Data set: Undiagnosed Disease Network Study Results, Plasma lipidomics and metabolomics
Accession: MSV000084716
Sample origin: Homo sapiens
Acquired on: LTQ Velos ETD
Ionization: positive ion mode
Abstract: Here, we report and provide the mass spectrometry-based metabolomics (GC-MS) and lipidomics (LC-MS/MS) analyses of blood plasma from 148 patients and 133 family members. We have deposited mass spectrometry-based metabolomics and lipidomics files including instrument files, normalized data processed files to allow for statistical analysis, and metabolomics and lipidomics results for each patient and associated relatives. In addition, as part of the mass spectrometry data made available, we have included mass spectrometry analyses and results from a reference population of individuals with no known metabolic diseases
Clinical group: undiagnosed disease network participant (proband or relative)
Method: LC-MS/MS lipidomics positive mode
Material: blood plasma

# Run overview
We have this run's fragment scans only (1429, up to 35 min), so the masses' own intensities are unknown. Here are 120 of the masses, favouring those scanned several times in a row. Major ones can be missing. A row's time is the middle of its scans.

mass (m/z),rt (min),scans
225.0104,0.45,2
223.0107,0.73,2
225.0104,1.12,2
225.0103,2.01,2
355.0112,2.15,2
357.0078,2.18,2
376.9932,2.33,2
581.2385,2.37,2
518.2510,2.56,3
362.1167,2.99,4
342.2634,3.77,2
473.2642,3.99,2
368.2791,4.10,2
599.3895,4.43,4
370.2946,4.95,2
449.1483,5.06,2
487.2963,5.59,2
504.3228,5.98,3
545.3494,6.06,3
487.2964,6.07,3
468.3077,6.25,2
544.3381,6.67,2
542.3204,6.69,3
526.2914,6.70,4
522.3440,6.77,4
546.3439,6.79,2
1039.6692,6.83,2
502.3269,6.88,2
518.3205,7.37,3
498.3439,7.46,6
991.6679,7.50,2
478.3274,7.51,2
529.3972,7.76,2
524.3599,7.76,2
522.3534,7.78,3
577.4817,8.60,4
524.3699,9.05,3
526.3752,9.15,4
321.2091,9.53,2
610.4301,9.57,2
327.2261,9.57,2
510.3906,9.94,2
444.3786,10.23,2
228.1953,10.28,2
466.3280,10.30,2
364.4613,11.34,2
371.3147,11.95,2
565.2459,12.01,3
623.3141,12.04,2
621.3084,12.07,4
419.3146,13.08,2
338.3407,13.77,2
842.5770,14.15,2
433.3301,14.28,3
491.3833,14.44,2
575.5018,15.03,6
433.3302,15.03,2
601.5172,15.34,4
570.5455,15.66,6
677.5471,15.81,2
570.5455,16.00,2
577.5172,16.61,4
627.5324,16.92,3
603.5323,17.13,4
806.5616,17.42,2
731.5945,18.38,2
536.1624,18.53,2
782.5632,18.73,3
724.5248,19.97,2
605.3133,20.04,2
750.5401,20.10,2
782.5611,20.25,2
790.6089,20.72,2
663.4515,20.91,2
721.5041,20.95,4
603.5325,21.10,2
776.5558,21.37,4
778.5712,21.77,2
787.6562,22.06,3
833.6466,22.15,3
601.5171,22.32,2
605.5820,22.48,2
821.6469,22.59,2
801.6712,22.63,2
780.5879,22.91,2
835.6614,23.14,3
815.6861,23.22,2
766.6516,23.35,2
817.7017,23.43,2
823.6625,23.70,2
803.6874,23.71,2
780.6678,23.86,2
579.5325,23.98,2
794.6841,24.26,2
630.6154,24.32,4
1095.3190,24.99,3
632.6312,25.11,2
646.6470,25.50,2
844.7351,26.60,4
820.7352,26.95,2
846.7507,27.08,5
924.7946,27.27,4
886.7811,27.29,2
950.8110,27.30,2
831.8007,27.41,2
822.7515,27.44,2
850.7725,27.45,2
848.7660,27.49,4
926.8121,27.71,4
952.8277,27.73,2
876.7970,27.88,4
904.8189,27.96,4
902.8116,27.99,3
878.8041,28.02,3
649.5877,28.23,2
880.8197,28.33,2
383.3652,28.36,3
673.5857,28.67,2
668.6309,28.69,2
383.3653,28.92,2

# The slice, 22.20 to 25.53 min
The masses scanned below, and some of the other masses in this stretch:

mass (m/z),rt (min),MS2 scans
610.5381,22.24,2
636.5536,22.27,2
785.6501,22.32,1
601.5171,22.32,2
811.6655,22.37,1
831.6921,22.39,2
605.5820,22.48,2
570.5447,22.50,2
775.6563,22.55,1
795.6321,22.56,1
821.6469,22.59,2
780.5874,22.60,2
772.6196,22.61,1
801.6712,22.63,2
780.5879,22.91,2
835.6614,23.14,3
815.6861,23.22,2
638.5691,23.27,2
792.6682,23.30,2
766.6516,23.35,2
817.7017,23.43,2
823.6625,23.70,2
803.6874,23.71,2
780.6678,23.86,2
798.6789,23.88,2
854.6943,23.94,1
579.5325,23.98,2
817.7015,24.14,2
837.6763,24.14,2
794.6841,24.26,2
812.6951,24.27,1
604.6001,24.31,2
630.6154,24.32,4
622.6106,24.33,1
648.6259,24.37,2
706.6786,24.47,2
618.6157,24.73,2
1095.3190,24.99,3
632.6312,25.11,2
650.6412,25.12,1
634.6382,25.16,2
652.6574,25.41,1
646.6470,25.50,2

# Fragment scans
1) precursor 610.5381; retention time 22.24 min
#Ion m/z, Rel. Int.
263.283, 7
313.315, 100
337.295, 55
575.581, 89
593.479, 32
The ion is C37H72NO5+. A better scan would help confirm this. Much of the strong signal is not assigned to this ion.

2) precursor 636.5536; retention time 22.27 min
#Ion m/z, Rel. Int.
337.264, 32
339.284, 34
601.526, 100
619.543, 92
The ion is C39H74NO5+. Much of the strong signal is not assigned to this ion.

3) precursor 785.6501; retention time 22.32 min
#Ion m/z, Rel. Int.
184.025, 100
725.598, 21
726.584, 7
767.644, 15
Best ion formula, uncertain: C45H90N2O6P+. A better scan would help confirm this.

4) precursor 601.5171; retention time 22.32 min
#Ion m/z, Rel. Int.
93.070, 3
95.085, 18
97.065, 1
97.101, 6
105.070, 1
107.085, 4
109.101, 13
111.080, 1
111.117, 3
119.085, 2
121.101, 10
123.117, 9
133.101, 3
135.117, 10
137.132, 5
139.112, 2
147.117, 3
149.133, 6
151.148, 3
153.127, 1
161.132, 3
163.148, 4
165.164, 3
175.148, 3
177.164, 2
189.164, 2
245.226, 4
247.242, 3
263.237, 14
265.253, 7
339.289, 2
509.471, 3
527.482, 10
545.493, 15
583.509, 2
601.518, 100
Best ion formula, uncertain: C39H69O4+.
Annotated peaks: 601.518 = C39H69O4+ precursor; 583.509 = C39H67O3+ (loss of H2O); 545.493 = C36H65O3+ (loss of C3H4O); 527.482 = C36H63O2+ (loss of C3H6O2); 509.471 = C36H61O+ (loss of C3H8O3); 339.289 = C21H39O3+; 265.253 = C18H33O+; 263.237 = C18H31O+; 247.242 = C18H31+; 245.226 = C18H29+; 189.164 = C14H21+; 177.164 = C13H21+; 175.148 = C13H19+; 165.164 = C12H21+; 163.148 = C12H19+; 161.132 = C12H17+; 153.127 = C10H17O+; 151.148 = C11H19+; 149.133 = C11H17+; 147.117 = C11H15+; 139.112 = C9H15O+; 137.132 = C10H17+; 135.117 = C10H15+; 133.101 = C10H13+; 123.117 = C9H15+; 121.101 = C9H13+; 119.085 = C9H11+; 111.117 = C8H15+; 111.080 = C7H11O+; 109.101 = C8H13+; 107.085 = C8H11+; 105.070 = C8H9+; 97.101 = C7H13+; 97.065 = C6H9O+; 95.085 = C7H11+; 93.070 = C7H9+

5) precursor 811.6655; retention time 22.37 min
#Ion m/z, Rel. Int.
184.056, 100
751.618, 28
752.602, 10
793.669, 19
Best ion formula, uncertain: C47H92N2O6P+. A better scan would help confirm this. Much of the strong signal is not assigned to this ion.

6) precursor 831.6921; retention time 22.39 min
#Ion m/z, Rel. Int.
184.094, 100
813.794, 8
Best ion formula, uncertain: C47H96N2O7P+. A better scan would help confirm this.

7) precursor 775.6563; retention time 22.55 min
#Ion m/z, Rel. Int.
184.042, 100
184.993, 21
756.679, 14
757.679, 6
Best ion formula, uncertain: C44H90N2O6P+. The selected precursor is its M+2 isotope peak.

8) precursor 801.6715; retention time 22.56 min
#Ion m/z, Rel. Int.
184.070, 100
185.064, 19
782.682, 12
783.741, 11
Best ion formula, uncertain: C46H92N2O6P+. The selected precursor is its M+2 isotope peak.

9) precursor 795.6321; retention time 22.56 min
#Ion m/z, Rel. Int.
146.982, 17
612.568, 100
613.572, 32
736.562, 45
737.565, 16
Likely formula C44H89N2O6P ([M+Na]+, ion C44H89N2NaO6P+). Likely class: Sphingolipids.
Annotated peaks: 736.562 = C41H80NNaO6P+ (loss of C3H9N); 146.982 = C2H5NaO4P+

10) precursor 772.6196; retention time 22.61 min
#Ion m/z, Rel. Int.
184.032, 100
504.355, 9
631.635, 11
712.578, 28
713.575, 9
Best ion formula, uncertain: C44H87NO7P+. A better scan would help confirm this.

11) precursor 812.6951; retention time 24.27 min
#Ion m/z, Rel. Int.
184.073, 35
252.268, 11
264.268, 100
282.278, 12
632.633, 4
The fragments point to hexosylceramide: HexCer 18:1;O2/24:0, C48H93NO8, [M+H]+.
Annotated peaks: 632.633 = C42H82NO2+; 282.278 = C18H36NO+; 264.268 = C18H34N+; 252.268 = C17H34N+

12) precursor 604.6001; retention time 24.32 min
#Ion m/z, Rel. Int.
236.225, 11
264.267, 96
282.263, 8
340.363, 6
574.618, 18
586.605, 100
Lipid: Cer 18:1;O2/22:0 (C40H79NO3, [M+H-H2O]+).
Annotated peaks: 264.267 = C18H34N+

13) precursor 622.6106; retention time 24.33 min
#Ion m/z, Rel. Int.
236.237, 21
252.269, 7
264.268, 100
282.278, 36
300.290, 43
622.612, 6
The fragments point to ceramide: Cer 18:1;O2/22:0, C40H79NO3, [M+H]+.
Annotated peaks: 622.612 = C40H80NO3+ precursor; 300.290 = C18H38NO2+; 282.278 = C18H36NO+; 264.268 = C18H34N+; 252.269 = C17H34N+; 236.237 = C16H30N+

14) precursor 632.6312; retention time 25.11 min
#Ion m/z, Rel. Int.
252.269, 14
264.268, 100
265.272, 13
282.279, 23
Level 3: Cer 18:1;O2/24:0 | C42H83NO3 | [M+H-H2O]+.
Annotated peaks: 282.279 = C18H36NO+; 264.268 = C18H34N+; 252.269 = C17H34N+

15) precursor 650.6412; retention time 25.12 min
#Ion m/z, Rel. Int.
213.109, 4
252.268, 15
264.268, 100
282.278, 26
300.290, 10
Fragments are those of a ceramide. Mass fits Cer 18:1;O2/24:0, C42H83NO3, as [M+H]+.
Annotated peaks: 300.290 = C18H38NO2+; 282.278 = C18H36NO+; 264.268 = C18H34N+; 252.268 = C17H34N+

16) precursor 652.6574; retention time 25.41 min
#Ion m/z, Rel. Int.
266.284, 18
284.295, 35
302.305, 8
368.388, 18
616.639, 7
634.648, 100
Lipid Cer 42:0;O2 (C42H85NO3, [M+H]+), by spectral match.
Annotated peaks: 634.648 = C42H84NO2+ (loss of H2O); 616.639 = C42H82NO+ (loss of 2 H2O); 368.388 = C24H50NO+; 302.305 = C18H40NO2+; 284.295 = C18H38NO+; 266.284 = C18H36N+

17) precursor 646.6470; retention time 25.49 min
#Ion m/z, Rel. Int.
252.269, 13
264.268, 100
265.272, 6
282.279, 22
Level 3: Cer 18:1;O2/25:0 | C43H85NO3 | [M+H-H2O]+.
Annotated peaks: 282.279 = C18H36NO+; 264.268 = C18H34N+; 252.269 = C17H34N+

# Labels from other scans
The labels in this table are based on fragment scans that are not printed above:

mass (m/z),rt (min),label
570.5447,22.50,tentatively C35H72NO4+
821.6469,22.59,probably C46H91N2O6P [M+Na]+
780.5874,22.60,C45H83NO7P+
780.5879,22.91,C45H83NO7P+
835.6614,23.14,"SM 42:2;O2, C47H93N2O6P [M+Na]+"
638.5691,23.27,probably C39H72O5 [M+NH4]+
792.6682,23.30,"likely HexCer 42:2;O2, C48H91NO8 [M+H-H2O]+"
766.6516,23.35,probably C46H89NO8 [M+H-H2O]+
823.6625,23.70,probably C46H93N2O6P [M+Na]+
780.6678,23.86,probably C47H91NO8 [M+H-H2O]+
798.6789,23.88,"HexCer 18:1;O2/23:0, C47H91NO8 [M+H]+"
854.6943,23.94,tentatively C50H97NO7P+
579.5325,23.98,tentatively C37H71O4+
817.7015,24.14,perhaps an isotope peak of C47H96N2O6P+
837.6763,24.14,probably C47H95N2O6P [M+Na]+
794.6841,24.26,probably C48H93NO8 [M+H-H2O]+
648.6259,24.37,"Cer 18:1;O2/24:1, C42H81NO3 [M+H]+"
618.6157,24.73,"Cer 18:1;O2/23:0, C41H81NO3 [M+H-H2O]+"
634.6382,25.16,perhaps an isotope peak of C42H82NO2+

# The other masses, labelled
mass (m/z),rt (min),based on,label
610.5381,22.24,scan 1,probably C37H72NO5+ (the spectrum may be mixed)
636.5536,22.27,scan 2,probably C39H74NO5+ (the spectrum may be mixed)
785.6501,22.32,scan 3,tentatively C45H90N2O6P+
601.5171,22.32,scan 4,tentatively C39H69O4+
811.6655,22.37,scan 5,tentatively C47H92N2O6P+ (the spectrum may be mixed)
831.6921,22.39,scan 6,tentatively C47H96N2O7P+
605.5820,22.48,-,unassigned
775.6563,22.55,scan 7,perhaps an isotope peak of C44H90N2O6P+
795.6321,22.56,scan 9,probably C44H89N2O6P [M+Na]+
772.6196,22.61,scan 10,tentatively C44H87NO7P+
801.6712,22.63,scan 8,perhaps an isotope peak of C46H92N2O6P+
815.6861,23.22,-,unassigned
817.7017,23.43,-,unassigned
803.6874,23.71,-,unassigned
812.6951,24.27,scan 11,"HexCer 18:1;O2/24:0, C48H93NO8 [M+H]+"
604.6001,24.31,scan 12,"Cer 18:1;O2/22:0, C40H79NO3 [M+H-H2O]+"
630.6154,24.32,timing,probably [M+H-H2O]+ of the molecule that gives 648.6259 (Cer 18:1;O2/24:1)
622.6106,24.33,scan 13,"Cer 18:1;O2/22:0, C40H79NO3 [M+H]+"
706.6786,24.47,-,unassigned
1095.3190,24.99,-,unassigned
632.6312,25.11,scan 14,"Cer 18:1;O2/24:0, C42H83NO3 [M+H-H2O]+"
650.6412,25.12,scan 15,"Cer 18:1;O2/24:0, C42H83NO3 [M+H]+"
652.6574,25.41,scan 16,"putatively Cer 42:0;O2, C42H85NO3 [M+H]+"
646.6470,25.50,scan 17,"Cer 18:1;O2/25:0, C43H85NO3 [M+H-H2O]+"

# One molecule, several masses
- At 24.37 min, 2 masses probably come from one molecule, Cer 18:1;O2/24:1 (C42H81NO3): 648.6259 [M+H]+ and 630.6154 [M+H-H2O]+.